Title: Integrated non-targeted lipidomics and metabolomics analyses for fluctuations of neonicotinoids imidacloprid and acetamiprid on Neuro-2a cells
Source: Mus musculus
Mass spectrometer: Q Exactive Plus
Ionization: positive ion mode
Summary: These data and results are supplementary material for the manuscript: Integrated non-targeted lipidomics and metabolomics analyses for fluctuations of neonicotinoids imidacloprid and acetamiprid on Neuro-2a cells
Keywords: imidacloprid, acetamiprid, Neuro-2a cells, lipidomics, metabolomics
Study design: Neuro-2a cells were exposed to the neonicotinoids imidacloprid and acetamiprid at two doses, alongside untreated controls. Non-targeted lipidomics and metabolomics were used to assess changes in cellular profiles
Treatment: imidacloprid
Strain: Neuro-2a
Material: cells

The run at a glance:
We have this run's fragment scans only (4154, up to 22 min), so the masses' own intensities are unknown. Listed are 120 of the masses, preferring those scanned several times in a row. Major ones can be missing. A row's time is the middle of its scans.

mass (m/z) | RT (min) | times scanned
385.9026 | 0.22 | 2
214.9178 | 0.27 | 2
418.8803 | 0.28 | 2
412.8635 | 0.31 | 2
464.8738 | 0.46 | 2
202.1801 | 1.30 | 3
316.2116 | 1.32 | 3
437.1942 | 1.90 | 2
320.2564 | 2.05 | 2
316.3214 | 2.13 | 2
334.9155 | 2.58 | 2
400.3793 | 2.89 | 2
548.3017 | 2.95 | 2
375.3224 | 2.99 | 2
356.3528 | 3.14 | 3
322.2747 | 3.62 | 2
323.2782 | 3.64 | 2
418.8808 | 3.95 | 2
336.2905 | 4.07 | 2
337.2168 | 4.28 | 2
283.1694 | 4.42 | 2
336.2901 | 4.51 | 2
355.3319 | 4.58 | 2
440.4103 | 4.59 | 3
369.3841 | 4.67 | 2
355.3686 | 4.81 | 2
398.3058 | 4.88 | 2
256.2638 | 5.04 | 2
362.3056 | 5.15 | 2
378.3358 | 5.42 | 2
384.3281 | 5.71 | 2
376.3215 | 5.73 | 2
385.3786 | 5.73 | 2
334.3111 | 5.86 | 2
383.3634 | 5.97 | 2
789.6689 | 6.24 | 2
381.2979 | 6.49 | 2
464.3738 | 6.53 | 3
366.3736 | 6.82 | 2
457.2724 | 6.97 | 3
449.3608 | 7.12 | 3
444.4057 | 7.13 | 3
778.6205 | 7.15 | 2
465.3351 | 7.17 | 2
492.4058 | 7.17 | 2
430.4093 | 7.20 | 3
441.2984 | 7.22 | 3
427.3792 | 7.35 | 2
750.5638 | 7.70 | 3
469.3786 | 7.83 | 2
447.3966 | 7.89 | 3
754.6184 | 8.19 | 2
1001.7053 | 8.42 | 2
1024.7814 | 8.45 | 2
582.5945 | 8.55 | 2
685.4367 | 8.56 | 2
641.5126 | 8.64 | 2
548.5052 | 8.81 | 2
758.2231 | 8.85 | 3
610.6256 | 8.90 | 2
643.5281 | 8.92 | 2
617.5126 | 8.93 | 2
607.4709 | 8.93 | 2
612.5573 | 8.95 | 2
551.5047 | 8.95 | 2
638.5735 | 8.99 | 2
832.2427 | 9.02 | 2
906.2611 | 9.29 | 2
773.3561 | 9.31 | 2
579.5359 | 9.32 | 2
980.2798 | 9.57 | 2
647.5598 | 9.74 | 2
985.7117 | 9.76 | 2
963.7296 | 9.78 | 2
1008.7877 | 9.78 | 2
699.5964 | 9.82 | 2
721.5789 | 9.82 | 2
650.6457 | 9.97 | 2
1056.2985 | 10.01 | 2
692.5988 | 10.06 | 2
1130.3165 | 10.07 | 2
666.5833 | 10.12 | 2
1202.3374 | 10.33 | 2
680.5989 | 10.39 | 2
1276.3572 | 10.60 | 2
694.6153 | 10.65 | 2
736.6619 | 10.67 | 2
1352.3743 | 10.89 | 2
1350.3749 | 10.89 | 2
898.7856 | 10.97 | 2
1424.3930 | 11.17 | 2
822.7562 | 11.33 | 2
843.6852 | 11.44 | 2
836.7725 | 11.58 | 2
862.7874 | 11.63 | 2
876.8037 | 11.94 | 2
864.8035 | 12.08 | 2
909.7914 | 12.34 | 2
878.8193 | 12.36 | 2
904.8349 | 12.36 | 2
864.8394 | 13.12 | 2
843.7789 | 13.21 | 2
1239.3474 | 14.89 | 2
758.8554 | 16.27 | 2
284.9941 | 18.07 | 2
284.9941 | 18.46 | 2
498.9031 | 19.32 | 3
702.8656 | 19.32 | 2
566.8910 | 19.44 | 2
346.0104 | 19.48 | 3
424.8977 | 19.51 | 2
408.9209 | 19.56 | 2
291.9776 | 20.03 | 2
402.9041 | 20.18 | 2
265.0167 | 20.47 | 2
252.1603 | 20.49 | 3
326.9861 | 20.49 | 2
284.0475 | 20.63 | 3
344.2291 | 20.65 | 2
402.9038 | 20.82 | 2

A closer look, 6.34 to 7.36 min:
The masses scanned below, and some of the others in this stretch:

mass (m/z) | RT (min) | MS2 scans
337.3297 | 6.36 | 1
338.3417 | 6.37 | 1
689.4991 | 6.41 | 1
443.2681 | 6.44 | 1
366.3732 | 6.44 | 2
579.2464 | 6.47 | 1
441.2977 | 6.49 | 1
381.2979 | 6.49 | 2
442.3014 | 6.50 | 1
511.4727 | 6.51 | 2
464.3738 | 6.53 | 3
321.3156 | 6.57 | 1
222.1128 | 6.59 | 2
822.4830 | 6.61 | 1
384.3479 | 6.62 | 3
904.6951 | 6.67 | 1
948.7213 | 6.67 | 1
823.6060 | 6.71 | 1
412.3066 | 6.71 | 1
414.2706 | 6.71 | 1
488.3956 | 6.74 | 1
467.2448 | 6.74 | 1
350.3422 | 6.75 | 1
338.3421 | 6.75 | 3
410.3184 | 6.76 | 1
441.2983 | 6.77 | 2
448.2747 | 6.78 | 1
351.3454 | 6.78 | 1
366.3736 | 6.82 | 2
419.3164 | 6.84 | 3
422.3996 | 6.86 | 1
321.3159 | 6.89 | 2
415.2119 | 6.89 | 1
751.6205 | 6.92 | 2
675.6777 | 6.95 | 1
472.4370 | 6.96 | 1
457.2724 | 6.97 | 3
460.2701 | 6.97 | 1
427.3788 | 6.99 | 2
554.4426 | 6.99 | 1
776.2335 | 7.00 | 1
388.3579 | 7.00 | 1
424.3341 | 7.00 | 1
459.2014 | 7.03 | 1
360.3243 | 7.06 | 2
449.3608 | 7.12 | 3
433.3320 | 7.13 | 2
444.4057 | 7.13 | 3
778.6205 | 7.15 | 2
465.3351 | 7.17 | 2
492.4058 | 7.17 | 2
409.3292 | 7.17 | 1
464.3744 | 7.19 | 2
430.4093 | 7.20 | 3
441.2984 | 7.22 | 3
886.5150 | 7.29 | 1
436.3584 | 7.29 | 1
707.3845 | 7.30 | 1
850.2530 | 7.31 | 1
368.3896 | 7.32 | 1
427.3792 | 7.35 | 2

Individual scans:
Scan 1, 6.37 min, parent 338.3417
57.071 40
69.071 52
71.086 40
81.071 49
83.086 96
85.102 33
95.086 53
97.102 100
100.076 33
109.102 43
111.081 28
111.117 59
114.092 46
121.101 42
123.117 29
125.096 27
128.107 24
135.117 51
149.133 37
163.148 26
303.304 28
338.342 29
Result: The ion is C22H44NO+. Estimated probability 0.99. Likely class: Fatty Acyls.
Peak formulas, by exact mass: m/z 57.071 C4H9+ | m/z 69.071 C5H9+ | m/z 71.086 C5H11+ | m/z 81.071 C6H9+ | m/z 83.086 C6H11+ | m/z 85.102 C6H13+ | m/z 95.086 C7H11+ | m/z 97.102 C7H13+ | m/z 100.076 C5H10NO+ | m/z 109.102 C8H13+ | m/z 111.081 C7H11O+ | m/z 111.117 C8H15+ | m/z 114.092 C6H12NO+ | m/z 121.101 C9H13+ | m/z 125.096 C8H13O+ | m/z 128.107 C7H14NO+ | m/z 135.117 C10H15+ | m/z 149.133 C11H17+ | m/z 163.148 C12H19+ | m/z 338.342 C22H44NO+ (precursor)

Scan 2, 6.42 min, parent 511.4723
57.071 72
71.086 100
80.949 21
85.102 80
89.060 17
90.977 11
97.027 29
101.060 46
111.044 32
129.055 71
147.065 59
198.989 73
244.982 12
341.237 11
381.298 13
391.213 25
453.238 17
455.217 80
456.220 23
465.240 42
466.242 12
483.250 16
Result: The ion is C32H63O4+. Estimated probability 0.91. Likely class: Fatty Acyls.
Peak formulas, by exact mass: m/z 57.071 C4H9+ | m/z 71.086 C5H11+ | m/z 85.102 C6H13+ | m/z 101.060 C5H9O2+ | m/z 111.044 C6H7O2+ | m/z 129.055 C6H9O3+ | m/z 147.065 C6H11O4+

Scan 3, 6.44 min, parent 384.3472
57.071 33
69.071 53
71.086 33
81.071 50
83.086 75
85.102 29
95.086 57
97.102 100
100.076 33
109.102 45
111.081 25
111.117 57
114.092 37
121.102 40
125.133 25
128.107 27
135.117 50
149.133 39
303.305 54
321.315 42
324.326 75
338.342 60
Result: Ion C23H46NO3+, likely [M+H]+ of C23H45NO3; structure open. Estimated probability 0.94.
Possible structures for C23H45NO3 [M+H]+ (probability): 23-amino-23-oxotricosanoic acid, NC(=O)CCCCCCCCCCCCCCCCCCCCCC(=O)O: 0.14 | something else: 0.86
Peak formulas, by exact mass: m/z 57.071 C4H9+ | m/z 69.071 C5H9+ | m/z 71.086 C5H11+ | m/z 81.071 C6H9+ | m/z 83.086 C6H11+ | m/z 85.102 C6H13+ | m/z 95.086 C7H11+ | m/z 97.102 C7H13+ | m/z 100.076 C5H10NO+ | m/z 109.102 C8H13+ | m/z 111.081 C7H11O+ | m/z 111.117 C8H15+ | m/z 114.092 C6H12NO+ | m/z 121.102 C9H13+ | m/z 125.133 C9H17+ | m/z 128.107 C7H14NO+ | m/z 135.117 C10H15+ | m/z 149.133 C11H17+ | m/z 303.305 C22H39+ | m/z 321.315 C22H41O+ (CH5NO2 lost) | m/z 338.342 C22H44NO+ (CH2O2 lost)

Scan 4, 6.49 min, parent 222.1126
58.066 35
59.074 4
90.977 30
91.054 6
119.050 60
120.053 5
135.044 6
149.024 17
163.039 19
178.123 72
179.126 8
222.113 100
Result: The ion is C12H16NO3+. Estimated probability 1.00.
Possible structures for C12H16NO3 [M]+ (probability): C[N+](C)(C)CC(=O)c1ccc(C(=O)O)cc1 (in silico): 0.09 | C[N+](C)(C)C(C(=O)O)C(=O)c1ccccc1 (in silico): 0.07 | something else: 0.84
Peak formulas, by exact mass: m/z 58.066 C3H8N+ | m/z 91.054 C7H7+ | m/z 119.050 C8H7O+ | m/z 135.044 C8H7O2+ (C4H9NO lost) | m/z 149.024 C8H5O3+ (C4H11N lost) | m/z 163.039 C9H7O3+ (C3H9N lost) | m/z 178.123 C11H16NO+ (CO2 lost) | m/z 222.113 C12H16NO3+ (precursor)

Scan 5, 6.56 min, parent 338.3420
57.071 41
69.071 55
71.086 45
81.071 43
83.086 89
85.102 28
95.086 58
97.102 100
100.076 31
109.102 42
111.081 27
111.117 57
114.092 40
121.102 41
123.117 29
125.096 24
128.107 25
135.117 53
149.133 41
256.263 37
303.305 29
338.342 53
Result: The ion is C22H44NO+. Estimated probability 0.99. Likely class: Fatty Acyls.
Peak formulas, by exact mass: m/z 57.071 C4H9+ | m/z 69.071 C5H9+ | m/z 71.086 C5H11+ | m/z 81.071 C6H9+ | m/z 83.086 C6H11+ | m/z 85.102 C6H13+ | m/z 95.086 C7H11+ | m/z 97.102 C7H13+ | m/z 100.076 C5H10NO+ | m/z 109.102 C8H13+ | m/z 111.081 C7H11O+ | m/z 111.117 C8H15+ | m/z 114.092 C6H12NO+ | m/z 121.102 C9H13+ | m/z 125.096 C8H13O+ | m/z 128.107 C7H14NO+ | m/z 135.117 C10H15+ | m/z 149.133 C11H17+ | m/z 256.263 C16H34NO+ (C6H10 lost) | m/z 303.305 C22H39+ (H2O + NH3 lost) | m/z 338.342 C22H44NO+ (precursor)

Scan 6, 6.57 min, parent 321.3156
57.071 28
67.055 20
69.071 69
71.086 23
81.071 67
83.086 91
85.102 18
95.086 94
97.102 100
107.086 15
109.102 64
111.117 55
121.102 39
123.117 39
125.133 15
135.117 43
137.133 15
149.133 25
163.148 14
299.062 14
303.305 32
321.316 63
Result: The ion is C22H41O+. Estimated probability 1.00. Likely class: Fatty Acyls.
Peak formulas, by exact mass: m/z 57.071 C4H9+ | m/z 67.055 C5H7+ | m/z 69.071 C5H9+ | m/z 71.086 C5H11+ | m/z 81.071 C6H9+ | m/z 83.086 C6H11+ | m/z 85.102 C6H13+ | m/z 95.086 C7H11+ | m/z 97.102 C7H13+ | m/z 107.086 C8H11+ | m/z 109.102 C8H13+ | m/z 111.117 C8H15+ | m/z 121.102 C9H13+ | m/z 125.133 C9H17+ | m/z 135.117 C10H15+ | m/z 137.133 C10H17+ | m/z 149.133 C11H17+ | m/z 163.148 C12H19+ | m/z 303.305 C22H39+ (H2O lost) | m/z 321.316 C22H41O+ (precursor)

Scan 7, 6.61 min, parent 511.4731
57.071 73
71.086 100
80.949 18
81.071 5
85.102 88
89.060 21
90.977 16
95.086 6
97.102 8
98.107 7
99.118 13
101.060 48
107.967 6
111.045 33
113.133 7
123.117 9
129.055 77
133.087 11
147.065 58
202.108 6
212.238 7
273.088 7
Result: The ion is C32H63O4+. Estimated probability 0.98. Likely class: Fatty Acyls.
Peak formulas, by exact mass: m/z 57.071 C4H9+ | m/z 71.086 C5H11+ | m/z 81.071 C6H9+ | m/z 85.102 C6H13+ | m/z 95.086 C7H11+ | m/z 97.102 C7H13+ | m/z 99.118 C7H15+ | m/z 101.060 C5H9O2+ | m/z 111.045 C6H7O2+ | m/z 113.133 C8H17+ | m/z 129.055 C6H9O3+ | m/z 147.065 C6H11O4+

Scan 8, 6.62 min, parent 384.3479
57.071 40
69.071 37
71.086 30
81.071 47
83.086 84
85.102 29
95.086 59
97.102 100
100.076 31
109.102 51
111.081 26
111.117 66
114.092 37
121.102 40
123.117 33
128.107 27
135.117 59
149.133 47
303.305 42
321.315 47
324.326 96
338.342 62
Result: The ion is C23H46NO3+. Estimated probability 0.99.
Peak formulas, by exact mass: m/z 57.071 C4H9+ | m/z 69.071 C5H9+ | m/z 71.086 C5H11+ | m/z 81.071 C6H9+ | m/z 83.086 C6H11+ | m/z 85.102 C6H13+ | m/z 95.086 C7H11+ | m/z 97.102 C7H13+ | m/z 100.076 C5H10NO+ | m/z 109.102 C8H13+ | m/z 111.081 C7H11O+ | m/z 111.117 C8H15+ | m/z 114.092 C6H12NO+ | m/z 121.102 C9H13+ | m/z 128.107 C7H14NO+ | m/z 135.117 C10H15+ | m/z 149.133 C11H17+ | m/z 303.305 C22H39+ | m/z 321.315 C22H41O+ (CH5NO2 lost) | m/z 324.326 C21H42NO+ (C2H4O2 lost) | m/z 338.342 C22H44NO+ (CH2O2 lost)

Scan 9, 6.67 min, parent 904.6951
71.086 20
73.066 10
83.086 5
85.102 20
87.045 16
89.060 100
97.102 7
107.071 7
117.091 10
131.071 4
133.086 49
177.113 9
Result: Ion C46H98NO15+, likely [M+NH4]+ of C46H94O15; structure open. Estimated probability 0.94.
Possible structures for C46H94O15 [M+NH4]+ (probability): CCCCCCCCCCCCCCCCCCOCCOCCOCCOCCOCCOCCOCCOCCOCCOCCOCCOCCOCCOCCO: 0.49 | something else: 0.51
Peak formulas, by exact mass: m/z 71.086 C5H11+ | m/z 73.066 C4H9O+ | m/z 83.086 C6H11+ | m/z 85.102 C6H13+ | m/z 87.045 C4H7O2+ | m/z 89.060 C4H9O2+ | m/z 97.102 C7H13+ | m/z 107.071 C4H11O3+ | m/z 117.091 C6H13O2+ | m/z 131.071 C6H11O3+ | m/z 133.086 C6H13O3+ | m/z 177.113 C8H17O4+

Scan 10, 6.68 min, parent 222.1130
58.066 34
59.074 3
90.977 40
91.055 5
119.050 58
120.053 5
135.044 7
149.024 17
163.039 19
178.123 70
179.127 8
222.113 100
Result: The ion is C12H16NO3+. Estimated probability 1.00.
Possible structures for C12H16NO3 [M]+ (probability): C[N+](C)(C)CC(=O)c1ccc(C(=O)O)cc1 (in silico): 0.09 | C[N+](C)(C)C(C(=O)O)C(=O)c1ccccc1 (in silico): 0.07 | something else: 0.84
Peak formulas, by exact mass: m/z 58.066 C3H8N+ | m/z 91.055 C7H7+ | m/z 119.050 C8H7O+ | m/z 135.044 C8H7O2+ (C4H9NO lost) | m/z 149.024 C8H5O3+ (C4H11N lost) | m/z 163.039 C9H7O3+ (C3H9N lost) | m/z 178.123 C11H16NO+ (CO2 lost) | m/z 222.113 C12H16NO3+ (precursor)

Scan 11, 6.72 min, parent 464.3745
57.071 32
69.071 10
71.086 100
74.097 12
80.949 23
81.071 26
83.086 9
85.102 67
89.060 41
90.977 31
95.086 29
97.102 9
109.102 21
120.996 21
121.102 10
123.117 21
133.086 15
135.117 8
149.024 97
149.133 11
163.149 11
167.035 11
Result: The ion is C28H50NO4+. Estimated probability 1.00.
Peak formulas, by exact mass: m/z 57.071 C4H9+ | m/z 69.071 C5H9+ | m/z 71.086 C5H11+ | m/z 81.071 C6H9+ | m/z 83.086 C6H11+ | m/z 85.102 C6H13+ | m/z 95.086 C7H11+ | m/z 97.102 C7H13+ | m/z 109.102 C8H13+ | m/z 121.102 C9H13+ | m/z 135.117 C10H15+ | m/z 149.024 C8H5O3+ | m/z 149.133 C11H17+ | m/z 163.149 C12H19+ | m/z 167.035 C8H7O4+

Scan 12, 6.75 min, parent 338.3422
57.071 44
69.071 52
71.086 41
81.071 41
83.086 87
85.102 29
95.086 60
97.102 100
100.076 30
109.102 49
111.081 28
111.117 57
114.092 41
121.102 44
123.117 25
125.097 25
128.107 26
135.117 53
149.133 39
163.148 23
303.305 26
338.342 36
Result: FA 22:1 amide, C22H43NO, [M+H]+ (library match). Belongs to fatty acid amide.
Peak formulas, by exact mass: m/z 57.071 C4H9+ | m/z 69.071 C5H9+ | m/z 71.086 C5H11+ | m/z 81.071 C6H9+ | m/z 83.086 C6H11+ | m/z 85.102 C6H13+ | m/z 95.086 C7H11+ | m/z 97.102 C7H13+ | m/z 100.076 C5H10NO+ | m/z 109.102 C8H13+ | m/z 111.081 C7H11O+ | m/z 111.117 C8H15+ | m/z 114.092 C6H12NO+ | m/z 121.102 C9H13+ | m/z 125.097 C8H13O+ | m/z 128.107 C7H14NO+ | m/z 135.117 C10H15+ | m/z 149.133 C11H17+ | m/z 163.148 C12H19+ | m/z 303.305 C22H39+ (H2O + NH3 lost) | m/z 338.342 C22H44NO+ (precursor)

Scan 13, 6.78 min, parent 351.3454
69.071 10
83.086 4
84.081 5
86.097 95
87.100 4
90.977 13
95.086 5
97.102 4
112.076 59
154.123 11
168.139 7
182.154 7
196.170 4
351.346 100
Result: Probably FA 18:1 amide of piperidine, C23H43NO, as [M+H]+. What was isolated is the M+1 isotope of that ion. Estimated probability 0.75.

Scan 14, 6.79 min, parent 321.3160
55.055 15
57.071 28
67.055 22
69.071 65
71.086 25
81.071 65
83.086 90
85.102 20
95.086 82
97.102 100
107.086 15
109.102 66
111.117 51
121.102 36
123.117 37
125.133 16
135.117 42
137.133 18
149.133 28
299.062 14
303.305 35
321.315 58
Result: The ion is C22H41O+. Estimated probability 1.00.
Peak formulas, by exact mass: m/z 55.055 C4H7+ | m/z 57.071 C4H9+ | m/z 67.055 C5H7+ | m/z 69.071 C5H9+ | m/z 71.086 C5H11+ | m/z 81.071 C6H9+ | m/z 83.086 C6H11+ | m/z 85.102 C6H13+ | m/z 95.086 C7H11+ | m/z 97.102 C7H13+ | m/z 107.086 C8H11+ | m/z 109.102 C8H13+ | m/z 111.117 C8H15+ | m/z 121.102 C9H13+ | m/z 125.133 C9H17+ | m/z 135.117 C10H15+ | m/z 137.133 C10H17+ | m/z 149.133 C11H17+ | m/z 303.305 C22H39+ (H2O lost) | m/z 321.315 C22H41O+ (precursor)

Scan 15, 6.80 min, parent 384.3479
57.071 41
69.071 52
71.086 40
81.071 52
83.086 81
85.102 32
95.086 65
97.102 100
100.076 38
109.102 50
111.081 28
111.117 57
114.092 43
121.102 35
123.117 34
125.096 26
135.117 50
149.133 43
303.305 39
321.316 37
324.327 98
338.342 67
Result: Ion C23H46NO3+, likely [M+H]+ of C23H45NO3; structure open. Estimated probability 0.94.
Possible structures for C23H45NO3 [M+H]+ (probability): 23-amino-23-oxotricosanoic acid, NC(=O)CCCCCCCCCCCCCCCCCCCCCC(=O)O: 0.14 | something else: 0.86
Peak formulas, by exact mass: m/z 57.071 C4H9+ | m/z 69.071 C5H9+ | m/z 71.086 C5H11+ | m/z 81.071 C6H9+ | m/z 83.086 C6H11+ | m/z 85.102 C6H13+ | m/z 95.086 C7H11+ | m/z 97.102 C7H13+ | m/z 100.076 C5H10NO+ | m/z 109.102 C8H13+ | m/z 111.081 C7H11O+ | m/z 111.117 C8H15+ | m/z 114.092 C6H12NO+ | m/z 121.102 C9H13+ | m/z 125.096 C8H13O+ | m/z 135.117 C10H15+ | m/z 149.133 C11H17+ | m/z 303.305 C22H39+ | m/z 321.316 C22H41O+ (CH5NO2 lost) | m/z 324.327 C21H42NO+ (C2H4O2 lost) | m/z 338.342 C22H44NO+ (CH2O2 lost)

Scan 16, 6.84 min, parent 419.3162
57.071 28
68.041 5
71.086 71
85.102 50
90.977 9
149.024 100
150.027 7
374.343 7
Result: Best formula C26H42O4 as [M+H]+; not identified further.
Peak formulas, by exact mass: m/z 57.071 C4H9+ | m/z 71.086 C5H11+ | m/z 85.102 C6H13+ | m/z 149.024 C8H5O3+

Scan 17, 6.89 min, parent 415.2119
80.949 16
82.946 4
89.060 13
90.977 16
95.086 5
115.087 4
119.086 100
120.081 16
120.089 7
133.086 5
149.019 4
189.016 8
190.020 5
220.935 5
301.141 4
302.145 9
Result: By mass alone: 120.081 C8H10N+, 119.086 C9H11+, 89.060 C4H9O2+. Often a marker: 120.081 (phenylalanine immonium); isomers are possible.

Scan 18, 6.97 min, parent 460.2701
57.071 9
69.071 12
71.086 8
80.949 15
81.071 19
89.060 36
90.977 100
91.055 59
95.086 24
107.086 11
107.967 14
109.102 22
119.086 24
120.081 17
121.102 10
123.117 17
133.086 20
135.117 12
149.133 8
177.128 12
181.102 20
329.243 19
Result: By mass alone: 149.133 C11H17+, 135.117 C10H15+, 121.102 C9H13+, 120.081 C8H10N+, 119.086 C9H11+, 109.102 C8H13+, 107.086 C8H11+, 95.086 C7H11+, 91.055 C7H7+, 89.060 C4H9O2+, 81.071 C6H9+, 71.086 C5H11+, 69.071 C5H9+, 57.071 C4H9+. Often a marker: 120.081 (phenylalanine immonium), 91.055 (benzyl or tropylium), 89.060 (polyethylene glycol unit); isomers are possible.

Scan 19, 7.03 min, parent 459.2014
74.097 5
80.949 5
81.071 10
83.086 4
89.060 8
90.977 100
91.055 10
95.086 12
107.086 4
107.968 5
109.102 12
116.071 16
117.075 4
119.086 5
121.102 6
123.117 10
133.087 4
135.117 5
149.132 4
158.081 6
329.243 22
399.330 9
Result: By mass alone: 135.117 C10H15+, 121.102 C9H13+, 116.071 C5H10NO2+, 109.102 C8H13+, 95.086 C7H11+, 91.055 C7H7+, 89.060 C4H9O2+, 81.071 C6H9+.

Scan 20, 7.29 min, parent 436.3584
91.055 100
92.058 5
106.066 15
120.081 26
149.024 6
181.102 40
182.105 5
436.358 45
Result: [M+H]+ of C30H45NO; a weak lead is N,N-dibenzylhexadecanamide, CCCCCCCCCCCCCCCC(=O)N(Cc1ccccc1)Cc1ccccc1 or something close to it. Estimated probability 0.66.
Peak formulas, by exact mass: m/z 91.055 C7H7+ | m/z 106.066 C7H8N+ | m/z 120.081 C8H10N+ | m/z 181.102 C14H13+ | m/z 436.358 C30H46NO+ (precursor)

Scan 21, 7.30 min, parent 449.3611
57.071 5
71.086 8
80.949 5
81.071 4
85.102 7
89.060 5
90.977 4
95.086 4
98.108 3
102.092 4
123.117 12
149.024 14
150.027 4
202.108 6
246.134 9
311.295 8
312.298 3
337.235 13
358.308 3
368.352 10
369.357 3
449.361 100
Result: Best ion formula, uncertain: C26H50NaO4+. This scan alone may not settle the call. Estimated probability 0.78.
Possible structures for C26H50O4 [M+Na]+ (probability): Dioctyl sebacate, CCCCCCCCOC(=O)CCCCCCCCC(=O)OCCCCCCCC: 0.09 | bis (2ethylhexyl) sebacate, CCCCC(CC)COC(=O)CCCCCCCCC(=O)OCC(CC)CCCC: 0.07 | bis(6-methylheptyl) decanedioate, CC(C)CCCCCOC(=O)CCCCCCCCC(=O)OCCCCCC(C)C: 0.05 | bis(2-methylpropyl) octadecanedioate, CC(C)COC(=O)CCCCCCCCCCCCCCCCC(=O)OCC(C)C: 0.03 | something else: 0.76
Peak formulas, by exact mass: m/z 57.071 C4H9+ | m/z 71.086 C5H11+ | m/z 81.071 C6H9+ | m/z 85.102 C6H13+ | m/z 95.086 C7H11+ | m/z 311.295 C20H39O2+ | m/z 337.235 C18H34NaO4+ | m/z 449.361 C26H50NaO4+ (precursor)

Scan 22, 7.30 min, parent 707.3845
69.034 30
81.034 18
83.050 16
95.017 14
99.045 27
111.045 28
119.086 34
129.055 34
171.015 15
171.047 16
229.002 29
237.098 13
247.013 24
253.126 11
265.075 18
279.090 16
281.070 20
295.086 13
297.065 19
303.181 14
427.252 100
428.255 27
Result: By mass alone: 119.086 C9H11+, 111.045 C6H7O2+, 99.045 C5H7O2+, 83.050 C5H7O+, 81.034 C5H5O+, 69.034 C4H5O+. Candidate ion formulas, none certain: C38H59O10S+, score 0.08.

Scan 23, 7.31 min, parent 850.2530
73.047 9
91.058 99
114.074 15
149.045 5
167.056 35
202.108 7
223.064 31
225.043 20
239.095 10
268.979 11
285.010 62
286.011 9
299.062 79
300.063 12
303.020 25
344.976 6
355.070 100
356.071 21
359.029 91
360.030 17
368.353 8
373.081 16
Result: Reads as siloxane background ion. Estimated probability 0.95.

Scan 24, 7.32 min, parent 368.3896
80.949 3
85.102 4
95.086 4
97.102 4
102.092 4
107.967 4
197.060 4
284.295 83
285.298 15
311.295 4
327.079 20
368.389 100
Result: Ion C24H50NO+, likely [M+H]+ of C24H49NO; structure open. Estimated probability 0.85.
Possible structures for C24H49NO [M+H]+ (probability): N-hexyloctadecanamide, CCCCCCCCCCCCCCCCCC(=O)NCCCCCC: 0.10 | something else: 0.90
Peak formulas, by exact mass: m/z 85.102 C6H13+ | m/z 95.086 C7H11+ | m/z 97.102 C7H13+ | m/z 102.092 C5H12NO+ | m/z 284.295 C18H38NO+ (C6H12 lost) | m/z 368.389 C24H50NO+ (precursor)

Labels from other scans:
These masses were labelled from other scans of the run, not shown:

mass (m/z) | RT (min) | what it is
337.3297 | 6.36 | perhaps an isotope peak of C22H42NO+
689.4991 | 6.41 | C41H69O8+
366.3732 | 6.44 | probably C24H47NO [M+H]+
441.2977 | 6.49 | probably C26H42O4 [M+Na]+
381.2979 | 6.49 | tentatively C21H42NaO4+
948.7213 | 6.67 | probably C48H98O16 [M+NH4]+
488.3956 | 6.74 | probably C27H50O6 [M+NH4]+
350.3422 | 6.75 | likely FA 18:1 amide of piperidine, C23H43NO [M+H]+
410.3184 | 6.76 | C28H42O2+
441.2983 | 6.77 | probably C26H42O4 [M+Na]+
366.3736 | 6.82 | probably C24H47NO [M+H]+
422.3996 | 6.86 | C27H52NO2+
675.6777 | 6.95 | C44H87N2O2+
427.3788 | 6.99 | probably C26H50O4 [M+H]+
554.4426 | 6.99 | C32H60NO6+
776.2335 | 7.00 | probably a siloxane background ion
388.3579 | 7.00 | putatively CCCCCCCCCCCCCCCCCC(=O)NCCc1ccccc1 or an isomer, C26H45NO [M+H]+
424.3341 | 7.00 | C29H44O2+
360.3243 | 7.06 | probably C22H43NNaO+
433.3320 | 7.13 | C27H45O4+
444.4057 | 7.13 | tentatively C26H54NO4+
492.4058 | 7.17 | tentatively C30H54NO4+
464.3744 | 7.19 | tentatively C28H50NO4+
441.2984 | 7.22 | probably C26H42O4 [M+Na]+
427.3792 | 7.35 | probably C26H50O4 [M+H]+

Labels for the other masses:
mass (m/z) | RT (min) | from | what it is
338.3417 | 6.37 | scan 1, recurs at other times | C22H44NO+ (perhaps background, or a peak's tail)
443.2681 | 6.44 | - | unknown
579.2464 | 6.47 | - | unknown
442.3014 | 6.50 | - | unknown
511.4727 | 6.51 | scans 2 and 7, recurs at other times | C32H63O4+ (perhaps background, or a peak's tail)
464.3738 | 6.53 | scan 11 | C28H50NO4+
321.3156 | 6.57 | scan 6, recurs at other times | C22H41O+ (perhaps background, or a peak's tail)
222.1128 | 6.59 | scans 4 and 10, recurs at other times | C12H16NO3+ (perhaps background, or a peak's tail)
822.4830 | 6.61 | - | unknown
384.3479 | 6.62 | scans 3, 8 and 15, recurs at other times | probably C23H45NO3 [M+H]+ (perhaps background, or a peak's tail)
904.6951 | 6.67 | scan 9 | probably C46H94O15 [M+NH4]+
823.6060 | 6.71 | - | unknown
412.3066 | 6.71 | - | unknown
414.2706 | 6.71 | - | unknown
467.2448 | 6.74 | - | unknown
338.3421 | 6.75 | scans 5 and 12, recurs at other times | putatively FA 22:1 amide, C22H43NO [M+H]+, usually a lab contaminant (perhaps background, or a peak's tail)
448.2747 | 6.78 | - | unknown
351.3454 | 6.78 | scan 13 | perhaps an isotope peak of C23H44NO+
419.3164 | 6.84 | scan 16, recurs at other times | probably C26H42O4 [M+H]+ (perhaps background, or a peak's tail)
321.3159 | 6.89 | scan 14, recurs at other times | C22H41O+ (perhaps background, or a peak's tail)
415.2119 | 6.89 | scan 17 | unknown
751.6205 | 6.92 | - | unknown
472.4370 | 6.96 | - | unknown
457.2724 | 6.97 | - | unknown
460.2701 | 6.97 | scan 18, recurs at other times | unknown (perhaps background, or a peak's tail)
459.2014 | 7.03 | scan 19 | unknown
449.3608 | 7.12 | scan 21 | tentatively C26H50NaO4+
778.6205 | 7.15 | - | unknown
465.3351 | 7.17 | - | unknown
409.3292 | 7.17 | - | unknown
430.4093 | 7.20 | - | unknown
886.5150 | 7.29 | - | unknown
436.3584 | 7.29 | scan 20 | tentatively N,N-dibenzylhexadecanamide or an isomer, C30H45NO [M+H]+, usually a lab contaminant
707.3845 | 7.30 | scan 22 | unknown
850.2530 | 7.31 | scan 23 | probably a siloxane background ion
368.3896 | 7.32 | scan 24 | probably C24H49NO [M+H]+